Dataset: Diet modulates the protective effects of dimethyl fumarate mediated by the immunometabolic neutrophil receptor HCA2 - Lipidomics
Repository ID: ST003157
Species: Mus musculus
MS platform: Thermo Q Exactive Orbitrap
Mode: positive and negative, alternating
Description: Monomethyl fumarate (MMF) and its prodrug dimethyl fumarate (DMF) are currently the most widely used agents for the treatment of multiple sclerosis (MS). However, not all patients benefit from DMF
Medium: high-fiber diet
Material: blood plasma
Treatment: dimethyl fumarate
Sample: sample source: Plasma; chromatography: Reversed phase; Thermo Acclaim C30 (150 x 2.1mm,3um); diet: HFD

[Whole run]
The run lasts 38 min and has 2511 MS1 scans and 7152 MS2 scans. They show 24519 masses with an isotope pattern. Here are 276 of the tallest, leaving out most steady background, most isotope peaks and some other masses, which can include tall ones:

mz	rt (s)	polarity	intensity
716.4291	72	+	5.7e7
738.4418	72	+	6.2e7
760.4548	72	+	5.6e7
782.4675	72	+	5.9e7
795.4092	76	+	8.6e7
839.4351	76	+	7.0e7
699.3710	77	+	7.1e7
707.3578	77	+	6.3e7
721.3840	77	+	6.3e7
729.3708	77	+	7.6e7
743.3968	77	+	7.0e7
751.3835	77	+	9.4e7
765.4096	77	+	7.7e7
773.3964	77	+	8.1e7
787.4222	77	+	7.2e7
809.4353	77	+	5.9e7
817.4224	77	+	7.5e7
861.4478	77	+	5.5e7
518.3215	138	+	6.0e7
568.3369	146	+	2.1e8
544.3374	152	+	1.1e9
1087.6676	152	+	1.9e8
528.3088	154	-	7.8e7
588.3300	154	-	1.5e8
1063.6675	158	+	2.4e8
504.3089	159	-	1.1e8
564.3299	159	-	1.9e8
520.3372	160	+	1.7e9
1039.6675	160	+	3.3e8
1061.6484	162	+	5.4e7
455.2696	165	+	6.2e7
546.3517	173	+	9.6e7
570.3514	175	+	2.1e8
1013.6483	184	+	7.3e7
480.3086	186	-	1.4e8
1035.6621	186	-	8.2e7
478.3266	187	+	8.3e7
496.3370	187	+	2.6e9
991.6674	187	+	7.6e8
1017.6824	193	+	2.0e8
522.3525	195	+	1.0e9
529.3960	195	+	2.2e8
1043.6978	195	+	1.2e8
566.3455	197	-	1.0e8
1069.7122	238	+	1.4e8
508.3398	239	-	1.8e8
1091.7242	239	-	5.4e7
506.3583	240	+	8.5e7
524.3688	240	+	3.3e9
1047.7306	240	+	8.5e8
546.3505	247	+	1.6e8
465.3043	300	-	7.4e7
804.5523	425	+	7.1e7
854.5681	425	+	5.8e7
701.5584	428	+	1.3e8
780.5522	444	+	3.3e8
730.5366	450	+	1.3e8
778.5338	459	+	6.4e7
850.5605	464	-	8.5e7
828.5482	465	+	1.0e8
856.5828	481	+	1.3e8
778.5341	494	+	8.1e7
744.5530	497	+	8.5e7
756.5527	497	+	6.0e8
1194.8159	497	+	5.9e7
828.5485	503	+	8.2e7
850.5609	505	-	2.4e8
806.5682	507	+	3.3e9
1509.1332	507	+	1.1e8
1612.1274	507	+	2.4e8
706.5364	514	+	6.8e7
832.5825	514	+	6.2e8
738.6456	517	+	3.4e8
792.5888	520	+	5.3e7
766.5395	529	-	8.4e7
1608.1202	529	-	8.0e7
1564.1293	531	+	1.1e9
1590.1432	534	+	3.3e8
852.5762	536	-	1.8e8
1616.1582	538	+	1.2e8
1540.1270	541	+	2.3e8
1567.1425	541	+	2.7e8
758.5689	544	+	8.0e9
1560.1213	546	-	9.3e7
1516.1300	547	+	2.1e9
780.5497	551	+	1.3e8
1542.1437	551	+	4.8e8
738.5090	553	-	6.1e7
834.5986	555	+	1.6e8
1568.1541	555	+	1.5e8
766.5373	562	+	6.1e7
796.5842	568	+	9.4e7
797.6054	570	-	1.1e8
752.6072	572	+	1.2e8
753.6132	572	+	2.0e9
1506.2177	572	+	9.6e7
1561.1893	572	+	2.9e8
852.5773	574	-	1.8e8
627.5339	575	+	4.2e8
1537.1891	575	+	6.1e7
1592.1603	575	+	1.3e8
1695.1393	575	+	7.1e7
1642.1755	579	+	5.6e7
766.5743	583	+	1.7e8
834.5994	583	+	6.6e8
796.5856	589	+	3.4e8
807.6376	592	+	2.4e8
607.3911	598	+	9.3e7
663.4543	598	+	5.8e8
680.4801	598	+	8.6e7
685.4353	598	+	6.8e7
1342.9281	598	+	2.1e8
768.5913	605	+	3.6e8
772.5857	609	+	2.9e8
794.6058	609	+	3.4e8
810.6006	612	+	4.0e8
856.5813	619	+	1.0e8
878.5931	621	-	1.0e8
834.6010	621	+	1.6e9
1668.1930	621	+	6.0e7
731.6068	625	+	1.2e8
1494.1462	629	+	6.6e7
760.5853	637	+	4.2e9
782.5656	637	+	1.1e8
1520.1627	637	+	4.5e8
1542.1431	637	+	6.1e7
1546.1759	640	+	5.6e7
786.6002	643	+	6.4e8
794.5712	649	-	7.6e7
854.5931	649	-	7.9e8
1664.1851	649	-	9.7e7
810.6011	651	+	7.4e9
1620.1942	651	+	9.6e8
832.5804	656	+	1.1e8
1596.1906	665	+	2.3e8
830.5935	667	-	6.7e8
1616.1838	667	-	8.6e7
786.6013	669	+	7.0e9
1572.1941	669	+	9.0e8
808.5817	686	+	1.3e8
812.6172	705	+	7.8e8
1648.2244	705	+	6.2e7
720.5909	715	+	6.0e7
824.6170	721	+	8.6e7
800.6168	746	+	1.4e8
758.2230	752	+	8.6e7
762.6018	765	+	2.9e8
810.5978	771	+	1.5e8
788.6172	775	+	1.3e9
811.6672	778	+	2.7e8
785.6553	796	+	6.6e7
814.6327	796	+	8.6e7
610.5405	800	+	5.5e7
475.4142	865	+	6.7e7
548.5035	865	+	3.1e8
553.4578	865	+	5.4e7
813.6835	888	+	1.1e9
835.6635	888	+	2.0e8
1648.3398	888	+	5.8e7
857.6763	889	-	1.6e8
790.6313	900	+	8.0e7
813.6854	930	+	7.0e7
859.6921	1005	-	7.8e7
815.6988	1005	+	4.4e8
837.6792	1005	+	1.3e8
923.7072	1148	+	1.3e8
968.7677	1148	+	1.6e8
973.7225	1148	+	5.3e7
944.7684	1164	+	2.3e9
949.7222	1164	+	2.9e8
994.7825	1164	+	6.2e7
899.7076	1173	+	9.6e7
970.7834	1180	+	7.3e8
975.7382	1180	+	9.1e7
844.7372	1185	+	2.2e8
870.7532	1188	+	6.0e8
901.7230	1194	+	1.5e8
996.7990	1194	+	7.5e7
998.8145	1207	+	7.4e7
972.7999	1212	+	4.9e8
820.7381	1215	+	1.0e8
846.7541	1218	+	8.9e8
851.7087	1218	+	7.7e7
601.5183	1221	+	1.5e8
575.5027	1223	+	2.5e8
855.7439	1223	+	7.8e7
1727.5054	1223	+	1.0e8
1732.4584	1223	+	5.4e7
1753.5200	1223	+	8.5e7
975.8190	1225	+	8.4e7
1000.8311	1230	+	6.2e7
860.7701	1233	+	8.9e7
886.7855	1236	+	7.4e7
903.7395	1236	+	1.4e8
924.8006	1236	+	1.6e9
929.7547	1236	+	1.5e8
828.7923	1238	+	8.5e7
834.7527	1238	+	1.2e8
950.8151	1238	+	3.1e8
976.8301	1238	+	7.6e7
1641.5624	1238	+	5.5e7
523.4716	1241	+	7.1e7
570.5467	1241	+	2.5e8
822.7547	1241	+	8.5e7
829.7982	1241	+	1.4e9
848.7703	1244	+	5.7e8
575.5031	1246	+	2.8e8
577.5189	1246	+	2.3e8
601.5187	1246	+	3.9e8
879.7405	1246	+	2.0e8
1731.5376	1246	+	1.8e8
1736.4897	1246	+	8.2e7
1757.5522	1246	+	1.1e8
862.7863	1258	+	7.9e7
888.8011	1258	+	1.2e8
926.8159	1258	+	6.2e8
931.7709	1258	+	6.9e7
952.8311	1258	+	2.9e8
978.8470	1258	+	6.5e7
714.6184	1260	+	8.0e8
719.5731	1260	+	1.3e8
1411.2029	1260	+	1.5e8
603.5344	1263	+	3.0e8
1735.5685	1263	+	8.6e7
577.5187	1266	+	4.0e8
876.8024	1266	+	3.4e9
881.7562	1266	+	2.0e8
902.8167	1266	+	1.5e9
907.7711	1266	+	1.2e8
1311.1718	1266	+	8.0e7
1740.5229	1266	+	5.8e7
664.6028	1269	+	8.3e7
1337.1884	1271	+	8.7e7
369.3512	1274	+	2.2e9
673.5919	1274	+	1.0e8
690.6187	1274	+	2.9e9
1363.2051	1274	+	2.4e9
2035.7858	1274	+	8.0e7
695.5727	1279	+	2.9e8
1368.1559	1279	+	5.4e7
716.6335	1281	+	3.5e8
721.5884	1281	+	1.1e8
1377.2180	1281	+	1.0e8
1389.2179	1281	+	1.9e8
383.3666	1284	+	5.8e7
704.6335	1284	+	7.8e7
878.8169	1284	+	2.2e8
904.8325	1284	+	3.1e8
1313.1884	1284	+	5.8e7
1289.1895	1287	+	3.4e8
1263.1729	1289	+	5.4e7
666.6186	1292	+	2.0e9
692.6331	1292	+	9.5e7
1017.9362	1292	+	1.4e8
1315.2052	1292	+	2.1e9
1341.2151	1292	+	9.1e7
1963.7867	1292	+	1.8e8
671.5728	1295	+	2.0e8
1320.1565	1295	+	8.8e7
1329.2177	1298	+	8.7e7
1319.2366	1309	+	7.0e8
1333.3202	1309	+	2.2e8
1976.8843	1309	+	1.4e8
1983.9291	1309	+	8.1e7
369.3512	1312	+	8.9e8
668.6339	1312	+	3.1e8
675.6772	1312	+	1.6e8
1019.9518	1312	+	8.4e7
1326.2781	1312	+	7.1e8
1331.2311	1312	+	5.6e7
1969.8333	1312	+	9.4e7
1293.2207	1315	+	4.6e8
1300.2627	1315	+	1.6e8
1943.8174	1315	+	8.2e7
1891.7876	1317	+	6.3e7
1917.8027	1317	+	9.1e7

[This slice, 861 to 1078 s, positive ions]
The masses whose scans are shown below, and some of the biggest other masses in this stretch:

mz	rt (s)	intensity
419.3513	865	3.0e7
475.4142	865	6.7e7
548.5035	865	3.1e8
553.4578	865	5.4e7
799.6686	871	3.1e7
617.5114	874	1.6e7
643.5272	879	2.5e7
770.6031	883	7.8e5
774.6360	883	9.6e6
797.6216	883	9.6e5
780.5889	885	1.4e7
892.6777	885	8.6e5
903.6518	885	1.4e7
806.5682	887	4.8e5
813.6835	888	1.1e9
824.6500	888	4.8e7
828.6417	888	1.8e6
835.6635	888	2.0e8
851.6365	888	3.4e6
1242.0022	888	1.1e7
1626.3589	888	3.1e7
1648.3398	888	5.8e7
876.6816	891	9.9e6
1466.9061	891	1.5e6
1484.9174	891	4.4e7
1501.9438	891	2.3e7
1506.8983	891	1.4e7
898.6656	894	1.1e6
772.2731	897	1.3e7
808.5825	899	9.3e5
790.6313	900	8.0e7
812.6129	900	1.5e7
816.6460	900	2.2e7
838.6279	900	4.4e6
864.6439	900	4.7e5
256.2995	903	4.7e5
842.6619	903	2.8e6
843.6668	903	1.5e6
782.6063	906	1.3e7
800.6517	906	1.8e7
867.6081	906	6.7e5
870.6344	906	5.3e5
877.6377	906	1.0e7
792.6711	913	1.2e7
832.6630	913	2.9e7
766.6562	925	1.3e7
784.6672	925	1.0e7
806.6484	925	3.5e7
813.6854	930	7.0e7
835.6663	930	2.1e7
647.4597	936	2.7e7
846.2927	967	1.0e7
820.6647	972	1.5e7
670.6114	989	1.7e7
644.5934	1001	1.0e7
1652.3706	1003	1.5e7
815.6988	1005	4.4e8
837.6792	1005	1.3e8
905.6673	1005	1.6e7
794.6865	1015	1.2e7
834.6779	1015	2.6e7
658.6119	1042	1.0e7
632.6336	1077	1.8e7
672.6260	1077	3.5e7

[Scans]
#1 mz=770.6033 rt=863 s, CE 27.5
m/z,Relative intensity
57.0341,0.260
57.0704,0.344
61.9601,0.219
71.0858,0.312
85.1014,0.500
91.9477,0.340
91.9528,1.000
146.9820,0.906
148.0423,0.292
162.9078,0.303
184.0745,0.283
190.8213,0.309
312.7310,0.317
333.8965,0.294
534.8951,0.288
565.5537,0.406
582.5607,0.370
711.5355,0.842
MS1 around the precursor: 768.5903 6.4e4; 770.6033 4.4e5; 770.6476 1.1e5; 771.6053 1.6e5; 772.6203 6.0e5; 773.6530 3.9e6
Tentative composition C42H86NNaO7P+. Estimated probability 0.78. Likely class: Glycerophospholipids. This scan alone may not settle the call.
Peak assignments:
57.0341 C3H5O+
57.0704 C4H9+
71.0858 C5H11+
85.1014 C6H13+
146.9820 C2H5NaO4P+
711.5355 C39H77NaO7P+ (loss of C3H9N)

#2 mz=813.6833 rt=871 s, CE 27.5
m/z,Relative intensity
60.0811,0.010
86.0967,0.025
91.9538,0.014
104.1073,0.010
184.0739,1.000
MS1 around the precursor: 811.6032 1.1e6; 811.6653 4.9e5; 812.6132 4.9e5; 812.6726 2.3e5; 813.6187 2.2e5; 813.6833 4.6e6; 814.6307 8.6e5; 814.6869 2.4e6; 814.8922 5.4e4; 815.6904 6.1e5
SM 42:2;O2, C47H93N2O6P, [M+H]+; sphingomyelin by its class-specific fragments.
Peak assignments:
184.0739 C5H15NO4P+

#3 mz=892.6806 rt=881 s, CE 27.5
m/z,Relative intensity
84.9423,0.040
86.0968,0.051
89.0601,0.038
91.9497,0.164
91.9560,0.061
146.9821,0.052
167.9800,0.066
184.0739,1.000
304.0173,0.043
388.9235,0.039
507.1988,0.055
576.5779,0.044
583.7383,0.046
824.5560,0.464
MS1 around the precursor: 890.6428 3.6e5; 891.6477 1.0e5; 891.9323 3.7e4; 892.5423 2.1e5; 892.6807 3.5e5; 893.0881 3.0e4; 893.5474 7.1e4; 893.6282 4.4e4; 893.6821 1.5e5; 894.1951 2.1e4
Likely formula C52H94NO8P ([M+H]+, ion C52H95NO8P+). Estimated probability 0.86. Likely class: Glycerophospholipids.
Peak assignments:
86.0968 C5H12N+
184.0739 C5H15NO4P+

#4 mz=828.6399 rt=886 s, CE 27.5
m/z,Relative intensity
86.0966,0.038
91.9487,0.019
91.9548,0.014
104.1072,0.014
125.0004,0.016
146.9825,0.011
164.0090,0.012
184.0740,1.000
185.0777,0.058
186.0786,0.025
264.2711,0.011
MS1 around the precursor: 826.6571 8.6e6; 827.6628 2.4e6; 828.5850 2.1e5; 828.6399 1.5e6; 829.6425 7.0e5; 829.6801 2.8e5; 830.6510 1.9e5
Likely formula C47H90NO8P ([M+H]+, ion C47H91NO8P+). Estimated probability 0.98. Likely class: Glycerophospholipids.
Peak assignments:
184.0740 C5H15NO4P+

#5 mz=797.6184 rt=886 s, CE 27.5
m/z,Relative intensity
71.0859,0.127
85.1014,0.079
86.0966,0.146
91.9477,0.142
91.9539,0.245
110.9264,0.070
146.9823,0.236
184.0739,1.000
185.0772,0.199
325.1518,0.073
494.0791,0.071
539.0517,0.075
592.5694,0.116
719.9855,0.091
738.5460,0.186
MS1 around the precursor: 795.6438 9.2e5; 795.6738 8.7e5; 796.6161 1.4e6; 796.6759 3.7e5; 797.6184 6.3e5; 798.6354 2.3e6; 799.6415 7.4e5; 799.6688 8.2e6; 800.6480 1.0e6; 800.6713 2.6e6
Tentative composition C44H88NNaO7P+. Estimated probability 0.69. Likely class: Glycerophospholipids. The selected precursor is its M+1 isotope peak.

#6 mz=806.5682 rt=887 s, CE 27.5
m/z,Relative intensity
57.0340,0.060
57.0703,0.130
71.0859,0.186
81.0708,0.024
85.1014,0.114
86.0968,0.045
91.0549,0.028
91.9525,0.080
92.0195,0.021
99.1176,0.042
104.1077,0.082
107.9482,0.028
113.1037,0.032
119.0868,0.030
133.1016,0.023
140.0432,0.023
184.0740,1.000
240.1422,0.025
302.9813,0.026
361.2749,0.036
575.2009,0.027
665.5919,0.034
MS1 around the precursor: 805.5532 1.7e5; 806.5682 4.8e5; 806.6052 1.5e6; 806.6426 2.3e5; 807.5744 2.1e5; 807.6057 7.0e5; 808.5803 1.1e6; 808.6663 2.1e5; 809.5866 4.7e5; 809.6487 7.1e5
Tentative composition C46H81NO8P+. Estimated probability 0.83. The spectrum may be mixed.
Peak assignments:
57.0340 C3H5O+
57.0703 C4H9+
71.0859 C5H11+
85.1014 C6H13+
86.0968 C5H12N+
99.1176 C7H15+
104.1077 C5H14NO+
184.0740 C5H15NO4P+

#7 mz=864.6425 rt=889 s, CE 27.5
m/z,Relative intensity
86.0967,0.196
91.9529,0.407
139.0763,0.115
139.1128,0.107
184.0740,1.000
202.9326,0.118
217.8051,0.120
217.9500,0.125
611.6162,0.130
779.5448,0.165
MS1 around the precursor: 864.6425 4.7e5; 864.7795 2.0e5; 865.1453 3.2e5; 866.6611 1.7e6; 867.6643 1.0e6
Tentative composition C48H92NNaO8P+. This ion alone may not settle the call. Estimated probability 0.79.
Peak assignments:
86.0967 C5H12N+
139.0763 C8H11O2+
139.1128 C9H15O+

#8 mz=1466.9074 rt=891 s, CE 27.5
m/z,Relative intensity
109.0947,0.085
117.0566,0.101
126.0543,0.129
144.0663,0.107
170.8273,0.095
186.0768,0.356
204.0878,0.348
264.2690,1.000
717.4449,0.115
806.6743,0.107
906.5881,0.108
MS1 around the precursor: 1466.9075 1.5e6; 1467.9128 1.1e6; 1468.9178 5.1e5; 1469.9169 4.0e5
Tentative composition C73H132N3O26+. Estimated probability 0.86.
Peak assignments:
126.0543 C6H8NO2+
144.0663 C6H10NO3+
186.0768 C8H12NO4+
204.0878 C8H14NO5+
264.2690 C18H34N+

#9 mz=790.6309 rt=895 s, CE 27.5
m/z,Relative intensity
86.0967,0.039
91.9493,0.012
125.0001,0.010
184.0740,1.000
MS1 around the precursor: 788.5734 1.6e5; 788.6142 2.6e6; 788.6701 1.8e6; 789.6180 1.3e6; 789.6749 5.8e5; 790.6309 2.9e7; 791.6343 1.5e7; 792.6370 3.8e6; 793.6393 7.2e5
The ion is C44H89NO8P+. Estimated probability 1.00.
Peak assignments:
184.0740 C5H15NO4P+

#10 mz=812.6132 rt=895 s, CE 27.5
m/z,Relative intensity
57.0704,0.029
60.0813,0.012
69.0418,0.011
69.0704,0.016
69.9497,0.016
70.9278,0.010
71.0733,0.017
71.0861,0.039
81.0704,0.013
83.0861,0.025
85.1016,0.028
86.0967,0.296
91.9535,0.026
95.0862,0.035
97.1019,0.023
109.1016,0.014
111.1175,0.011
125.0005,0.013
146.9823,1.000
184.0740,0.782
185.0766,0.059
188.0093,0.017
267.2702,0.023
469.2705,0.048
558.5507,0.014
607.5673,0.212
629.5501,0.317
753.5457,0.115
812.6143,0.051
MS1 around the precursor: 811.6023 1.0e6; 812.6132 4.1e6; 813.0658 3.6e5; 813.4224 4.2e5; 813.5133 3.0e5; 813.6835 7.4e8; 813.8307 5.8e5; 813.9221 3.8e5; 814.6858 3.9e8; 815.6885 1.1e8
The ion is C44H88NNaO8P+. Estimated probability 0.98. Likely class: Glycerophospholipids. This ion alone may not settle the call.
Peak assignments:
86.0967 C5H12N+
146.9823 C2H5NaO4P+
469.2705 C23H43NaO6P+
753.5457 C41H79NaO8P+ (loss of C3H9N)
812.6143 C44H88NNaO8P+ precursor

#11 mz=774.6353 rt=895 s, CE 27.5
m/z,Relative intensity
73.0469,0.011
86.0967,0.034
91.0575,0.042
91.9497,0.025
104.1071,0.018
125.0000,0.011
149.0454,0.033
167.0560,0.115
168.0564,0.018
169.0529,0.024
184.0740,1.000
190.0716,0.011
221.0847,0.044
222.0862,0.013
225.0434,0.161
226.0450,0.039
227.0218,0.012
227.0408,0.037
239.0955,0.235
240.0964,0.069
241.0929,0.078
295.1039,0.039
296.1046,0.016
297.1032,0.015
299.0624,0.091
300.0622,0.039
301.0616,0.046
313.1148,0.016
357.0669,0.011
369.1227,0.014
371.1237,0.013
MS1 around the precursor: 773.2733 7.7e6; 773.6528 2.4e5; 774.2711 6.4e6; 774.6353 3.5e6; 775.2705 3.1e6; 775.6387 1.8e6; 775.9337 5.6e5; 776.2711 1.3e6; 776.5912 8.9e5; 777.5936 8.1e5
Lipid PC O-36:1 (C44H88NO7P, [M+H]+); chains and positions are not fixed. Estimated probability 0.96.
Peak assignments:
184.0740 C5H15NO4P+

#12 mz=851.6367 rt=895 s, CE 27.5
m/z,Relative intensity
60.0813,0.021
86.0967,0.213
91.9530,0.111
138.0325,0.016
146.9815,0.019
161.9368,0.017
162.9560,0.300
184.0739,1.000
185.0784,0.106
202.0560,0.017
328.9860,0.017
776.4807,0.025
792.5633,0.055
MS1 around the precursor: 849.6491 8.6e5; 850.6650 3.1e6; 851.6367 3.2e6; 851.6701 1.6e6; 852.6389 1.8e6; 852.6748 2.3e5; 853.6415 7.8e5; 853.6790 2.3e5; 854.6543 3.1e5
This mass peaks at the same time as that of scan 2, and the two masses fit one molecule, C47H93N2O6P, as [M+H]+ there and [M+K]+ here. Lipid SM 42:2;O2 (C47H93N2O6P, [M+K]+); chains and positions are not fixed. This ion alone may not settle the call. Estimated probability 0.92.
Peak assignments:
86.0967 C5H12N+
162.9560 C2H5KO4P+
792.5633 C44H84KNO6P+ (loss of C3H9N)

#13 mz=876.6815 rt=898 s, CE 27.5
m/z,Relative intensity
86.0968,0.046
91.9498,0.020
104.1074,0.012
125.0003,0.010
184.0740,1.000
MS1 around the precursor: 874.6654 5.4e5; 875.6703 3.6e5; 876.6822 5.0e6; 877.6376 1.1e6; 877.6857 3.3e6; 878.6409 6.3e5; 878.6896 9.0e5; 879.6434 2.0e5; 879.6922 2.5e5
ether phosphatidylcholine; PC O-44:6; C52H94NO7P; [M+H]+.
Peak assignments:
86.0968 C5H12N+
184.0740 C5H15NO4P+

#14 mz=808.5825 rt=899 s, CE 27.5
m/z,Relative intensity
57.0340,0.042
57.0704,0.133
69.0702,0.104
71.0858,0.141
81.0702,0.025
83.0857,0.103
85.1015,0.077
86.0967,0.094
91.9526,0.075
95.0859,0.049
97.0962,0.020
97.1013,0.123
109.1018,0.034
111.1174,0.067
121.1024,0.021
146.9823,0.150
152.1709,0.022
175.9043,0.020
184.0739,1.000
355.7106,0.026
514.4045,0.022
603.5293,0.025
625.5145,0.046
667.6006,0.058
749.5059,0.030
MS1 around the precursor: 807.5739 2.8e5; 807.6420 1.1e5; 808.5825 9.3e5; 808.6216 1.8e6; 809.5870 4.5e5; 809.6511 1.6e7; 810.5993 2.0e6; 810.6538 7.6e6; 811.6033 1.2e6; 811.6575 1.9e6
The ion is C44H84NNaO8P+. Estimated probability 0.96. Likely class: Glycerophospholipids. This ion alone may not settle the call.
Peak assignments:
57.0340 C3H5O+
57.0704 C4H9+
69.0702 C5H9+
71.0858 C5H11+
83.0857 C6H11+
85.1015 C6H13+
86.0967 C5H12N+
95.0859 C7H11+
97.1013 C7H13+
111.1174 C8H15+
146.9823 C2H5NaO4P+
667.6006 C43H80NaO3+

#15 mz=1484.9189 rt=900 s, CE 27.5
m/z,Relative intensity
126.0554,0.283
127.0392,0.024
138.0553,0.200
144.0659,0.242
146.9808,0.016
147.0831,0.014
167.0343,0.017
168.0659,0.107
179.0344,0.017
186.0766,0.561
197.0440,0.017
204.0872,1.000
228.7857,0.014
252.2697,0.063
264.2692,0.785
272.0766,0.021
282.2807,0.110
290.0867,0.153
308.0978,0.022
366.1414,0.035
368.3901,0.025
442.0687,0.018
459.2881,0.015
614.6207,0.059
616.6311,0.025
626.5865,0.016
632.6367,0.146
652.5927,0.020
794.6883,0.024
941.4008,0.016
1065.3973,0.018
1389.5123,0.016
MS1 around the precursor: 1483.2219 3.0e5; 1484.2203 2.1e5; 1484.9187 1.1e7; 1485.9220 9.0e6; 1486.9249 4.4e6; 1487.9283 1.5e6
Tentatively CCCCCCCCCCCCCC=CC(O)C(COC1OC(CO)C(OC2OC(CO)C(OC3OC(CO)C(O)C(O)C3NC(C)=O)C(OC3(C(=O)O)CC(O)C(NC(=O)CO)C(C(O)C(O)CO)O3)C2O)C(O)C1O)NC(=O)CCCCCCCCCCCCCCCCCCCCCCC or a related isomer (C73H133N3O27, [M+H]+). Estimated probability 0.56. Likely class: Sphingolipids.
Peak assignments:
126.0554 C6H8NO2+
138.0553 C7H8NO2+
144.0659 C6H10NO3+
168.0659 C8H10NO3+
186.0766 C8H12NO4+
204.0872 C8H14NO5+
252.2697 C17H34N+
264.2692 C18H34N+
282.2807 C18H36NO+
290.0867 C11H16NO8+

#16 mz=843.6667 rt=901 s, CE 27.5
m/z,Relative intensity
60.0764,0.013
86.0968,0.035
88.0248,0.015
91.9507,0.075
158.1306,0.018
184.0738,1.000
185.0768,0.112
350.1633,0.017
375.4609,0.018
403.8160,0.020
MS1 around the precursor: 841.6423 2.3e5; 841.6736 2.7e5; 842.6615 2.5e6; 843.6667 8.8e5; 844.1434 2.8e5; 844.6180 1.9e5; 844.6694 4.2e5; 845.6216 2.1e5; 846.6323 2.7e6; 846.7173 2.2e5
Lipid PC 40:2 (C48H92NO8P, [M+H]+); chains and positions are not fixed. The selected precursor is its M+1 isotope peak. Estimated probability 0.92.

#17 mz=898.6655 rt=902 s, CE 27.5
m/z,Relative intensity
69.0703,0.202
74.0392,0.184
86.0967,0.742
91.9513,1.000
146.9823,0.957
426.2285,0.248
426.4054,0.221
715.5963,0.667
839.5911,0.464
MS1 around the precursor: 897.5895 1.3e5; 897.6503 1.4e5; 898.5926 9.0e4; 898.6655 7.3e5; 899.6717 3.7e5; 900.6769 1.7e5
Comes out with scan 13, and together they fit one molecule, C52H94NO7P, as [M+H]+ there and [M+Na]+ here. That would make the ion C52H94NNaO7P+.
Peak assignments:
69.0703 C5H9+
86.0967 C5H12N+
146.9823 C2H5NaO4P+
426.4054 C28H53NNa+
839.5911 C49H85NaO7P+ (loss of C3H9N)

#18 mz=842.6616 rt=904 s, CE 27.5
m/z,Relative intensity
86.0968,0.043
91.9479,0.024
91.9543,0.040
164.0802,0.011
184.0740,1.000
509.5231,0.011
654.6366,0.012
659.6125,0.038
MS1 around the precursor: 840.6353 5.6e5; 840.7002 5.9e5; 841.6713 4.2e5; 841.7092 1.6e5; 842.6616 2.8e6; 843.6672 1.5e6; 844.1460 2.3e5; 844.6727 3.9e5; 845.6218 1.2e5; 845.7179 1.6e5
Level 3: PC 40:2 | C48H92NO8P | [M+H]+.
Peak assignments:
86.0968 C5H12N+
184.0740 C5H15NO4P+

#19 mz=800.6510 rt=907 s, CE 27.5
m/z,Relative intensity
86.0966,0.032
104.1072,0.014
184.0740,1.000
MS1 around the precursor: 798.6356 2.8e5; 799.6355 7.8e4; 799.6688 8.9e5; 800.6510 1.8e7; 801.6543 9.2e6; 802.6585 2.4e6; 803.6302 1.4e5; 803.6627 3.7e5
Likely formula C46H90NO7P ([M+H]+, ion C46H91NO7P+). Estimated probability 0.95. Likely class: Glycerophospholipids.
Peak assignments:
184.0740 C5H15NO4P+

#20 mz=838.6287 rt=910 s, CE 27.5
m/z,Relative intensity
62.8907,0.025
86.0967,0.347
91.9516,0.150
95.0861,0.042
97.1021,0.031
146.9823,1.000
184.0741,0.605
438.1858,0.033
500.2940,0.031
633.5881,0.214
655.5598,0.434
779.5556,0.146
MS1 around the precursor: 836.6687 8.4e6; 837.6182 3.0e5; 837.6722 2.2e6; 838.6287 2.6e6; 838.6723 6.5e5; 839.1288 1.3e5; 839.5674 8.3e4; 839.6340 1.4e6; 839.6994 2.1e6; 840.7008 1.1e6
The ion is C46H90NNaO8P+. Estimated probability 0.96. Likely class: Glycerophospholipids. This ion alone may not settle the call.
Peak assignments:
86.0967 C5H12N+
95.0861 C7H11+
146.9823 C2H5NaO4P+
779.5556 C43H81NaO8P+ (loss of C3H9N)

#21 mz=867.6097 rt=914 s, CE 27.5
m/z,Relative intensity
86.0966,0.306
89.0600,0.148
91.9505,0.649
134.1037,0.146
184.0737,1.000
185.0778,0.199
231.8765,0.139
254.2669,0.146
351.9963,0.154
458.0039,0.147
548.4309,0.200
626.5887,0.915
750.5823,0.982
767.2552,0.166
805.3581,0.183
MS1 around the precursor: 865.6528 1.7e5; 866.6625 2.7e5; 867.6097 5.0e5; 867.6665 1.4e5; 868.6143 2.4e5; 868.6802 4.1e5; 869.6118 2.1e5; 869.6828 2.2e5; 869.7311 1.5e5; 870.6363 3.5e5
Low-mass fragments fit 89.0600 C4H9O2+, 86.0966 C5H12N+.

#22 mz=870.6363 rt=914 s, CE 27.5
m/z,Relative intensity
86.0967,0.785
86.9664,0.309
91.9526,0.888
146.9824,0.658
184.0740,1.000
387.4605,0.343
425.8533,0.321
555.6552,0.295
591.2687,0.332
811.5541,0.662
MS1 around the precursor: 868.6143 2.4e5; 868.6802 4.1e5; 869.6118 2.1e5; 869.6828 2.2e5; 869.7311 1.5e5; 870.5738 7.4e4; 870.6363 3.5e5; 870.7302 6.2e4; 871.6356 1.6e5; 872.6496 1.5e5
Tentative composition C50H90NNaO7P+. This ion alone may not settle the call.

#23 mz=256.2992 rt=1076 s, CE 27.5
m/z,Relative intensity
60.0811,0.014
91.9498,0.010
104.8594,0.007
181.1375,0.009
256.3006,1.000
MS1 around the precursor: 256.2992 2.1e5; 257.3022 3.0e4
The ion is C17H38N+.

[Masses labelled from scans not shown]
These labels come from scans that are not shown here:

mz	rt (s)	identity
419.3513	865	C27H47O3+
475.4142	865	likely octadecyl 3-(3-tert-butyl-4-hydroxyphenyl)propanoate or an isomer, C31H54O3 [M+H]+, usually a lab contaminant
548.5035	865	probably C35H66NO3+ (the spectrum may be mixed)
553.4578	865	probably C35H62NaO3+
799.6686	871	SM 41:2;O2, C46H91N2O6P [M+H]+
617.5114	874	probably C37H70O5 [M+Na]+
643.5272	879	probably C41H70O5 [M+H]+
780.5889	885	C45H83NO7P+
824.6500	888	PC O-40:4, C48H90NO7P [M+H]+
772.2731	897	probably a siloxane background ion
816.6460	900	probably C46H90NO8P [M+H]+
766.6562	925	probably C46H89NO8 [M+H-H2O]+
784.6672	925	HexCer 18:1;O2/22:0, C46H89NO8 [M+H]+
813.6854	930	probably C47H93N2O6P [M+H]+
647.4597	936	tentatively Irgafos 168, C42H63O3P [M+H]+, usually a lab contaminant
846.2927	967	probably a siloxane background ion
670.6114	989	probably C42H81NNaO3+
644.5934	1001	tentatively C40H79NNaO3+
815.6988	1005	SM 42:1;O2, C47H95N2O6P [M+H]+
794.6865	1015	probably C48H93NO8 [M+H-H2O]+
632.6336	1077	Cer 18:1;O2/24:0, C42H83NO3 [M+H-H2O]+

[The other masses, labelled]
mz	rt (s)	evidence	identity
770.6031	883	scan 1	tentatively C42H86NNaO7P+
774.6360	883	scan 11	PC O-36:1, C44H88NO7P [M+H]+
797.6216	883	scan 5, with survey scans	probably an isotope peak of 796.6179
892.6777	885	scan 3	probably C52H94NO8P [M+H]+
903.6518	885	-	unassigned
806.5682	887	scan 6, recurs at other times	tentatively C46H81NO8P+ (the spectrum may be mixed) (perhaps background, or a peak's tail)
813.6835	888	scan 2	SM 42:2;O2, C47H93N2O6P [M+H]+
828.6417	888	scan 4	probably C47H90NO8P [M+H]+
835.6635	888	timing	probably [M+Na]+ of the molecule that gives 813.6835 (SM 42:2;O2)
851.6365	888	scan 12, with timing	probably [M+K]+ of the molecule that gives 813.6835 (SM 42:2;O2)
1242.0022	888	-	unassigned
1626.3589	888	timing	probably [2M+H]+ of the molecule that gives 813.6835 (SM 42:2;O2)
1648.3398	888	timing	probably [2M+Na]+ of the molecule that gives 813.6835 (SM 42:2;O2)
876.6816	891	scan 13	PC O-44:6, C52H94NO7P [M+H]+
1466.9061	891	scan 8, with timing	probably [M+H-H2O]+ of the molecule that gives 1484.9174 (C73H133N3O27)
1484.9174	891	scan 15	tentatively CCCCCCCCCCCCCC=CC(O)C(COC1OC(CO)C(OC2OC(CO)C(OC3OC(CO)C(O)C(O)C3NC(C)=O)C(OC3(C(=O)O)CC(O)C(NC(=O)CO)C(C(O)C(O)CO)O3)C2O)C(O)C1O)NC(=O)CCCCCCCCCCCCCCCCCCCCCCC or an isomer, C73H133N3O27 [M+H]+
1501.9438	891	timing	probably [M+NH4]+ of the molecule that gives 1484.9174 (C73H133N3O27)
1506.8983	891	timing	probably [M+Na]+ of the molecule that gives 1484.9174 (C73H133N3O27)
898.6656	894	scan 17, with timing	probably [M+Na]+ of the molecule that gives 876.6816 (PC O-44:6)
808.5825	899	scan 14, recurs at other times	probably C44H84NNaO8P+ (perhaps background, or a peak's tail)
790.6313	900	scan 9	C44H89NO8P+
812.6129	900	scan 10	probably C44H88NNaO8P+
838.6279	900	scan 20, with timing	probably [M+Na]+ of the molecule that gives 816.6460 (C46H90NO8P)
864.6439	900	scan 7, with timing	probably [M+Na]+ of the molecule that gives 842.6619 (PC 40:2)
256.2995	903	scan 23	probably C17H38N+
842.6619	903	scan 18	PC 40:2, C48H92NO8P [M+H]+
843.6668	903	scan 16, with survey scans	probably an isotope peak of 842.6619
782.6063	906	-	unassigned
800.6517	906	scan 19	probably C46H90NO7P [M+H]+
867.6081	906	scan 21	unassigned
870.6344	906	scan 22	tentatively C50H90NNaO7P+
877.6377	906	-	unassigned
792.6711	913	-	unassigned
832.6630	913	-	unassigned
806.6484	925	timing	probably [M+Na]+ of the molecule that gives 784.6672 (HexCer 18:1;O2/22:0)
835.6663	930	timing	probably [M+Na]+ of the molecule that gives 813.6854 (C47H93N2O6P)
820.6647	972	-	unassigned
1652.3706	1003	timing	probably [2M+Na]+ of the molecule that gives 815.6988 (SM 42:1;O2)
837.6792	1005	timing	probably [M+Na]+ of the molecule that gives 815.6988 (SM 42:1;O2)
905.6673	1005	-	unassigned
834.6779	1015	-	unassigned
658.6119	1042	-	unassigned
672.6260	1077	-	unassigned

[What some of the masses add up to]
- At 888 s, 5 masses probably come from one molecule, SM 42:2;O2 (C47H93N2O6P): 813.6835 [M+H]+, 835.6635 [M+Na]+, 851.6365 [M+K]+, 1626.3589 [2M+H]+ and 1648.3398 [2M+Na]+.
- At 891 s, 2 masses probably come from one molecule, PC O-44:6 (C52H94NO7P): 876.6816 [M+H]+ and 898.6656 [M+Na]+.
- At 891 s, 4 masses probably come from one molecule, tentatively CCCCCCCCCCCCCC=CC(O)C(COC1OC(CO)C(OC2OC(CO)C(OC3OC(CO)C(O)C(O)C3NC(C)=O)C(OC3(C(=O)O)CC(O)C(NC(=O)CO)C(C(O)C(O)CO)O3)C2O)C(O)C1O)NC(=O)CCCCCCCCCCCCCCCCCCCCCCC or an isomer (C73H133N3O27): 1484.9174 [M+H]+, 1506.8983 [M+Na]+, 1501.9438 [M+NH4]+ and 1466.9061 [M+H-H2O]+.
- At 900 s, 2 masses probably come from one molecule, C46H90NO8P: 816.6460 [M+H]+ and 838.6279 [M+Na]+.
- At 903 s, 2 masses probably come from one molecule, PC 40:2 (C48H92NO8P): 842.6619 [M+H]+ and 864.6439 [M+Na]+.
- At 925 s, 2 masses probably come from one molecule, HexCer 18:1;O2/22:0 (C46H89NO8): 784.6672 [M+H]+ and 806.6484 [M+Na]+.
- At 930 s, 2 masses probably come from one molecule, C47H93N2O6P: 813.6854 [M+H]+ and 835.6663 [M+Na]+.
- At 1005 s, 3 masses probably come from one molecule, SM 42:1;O2 (C47H95N2O6P): 815.6988 [M+H]+, 837.6792 [M+Na]+ and 1652.3706 [2M+Na]+.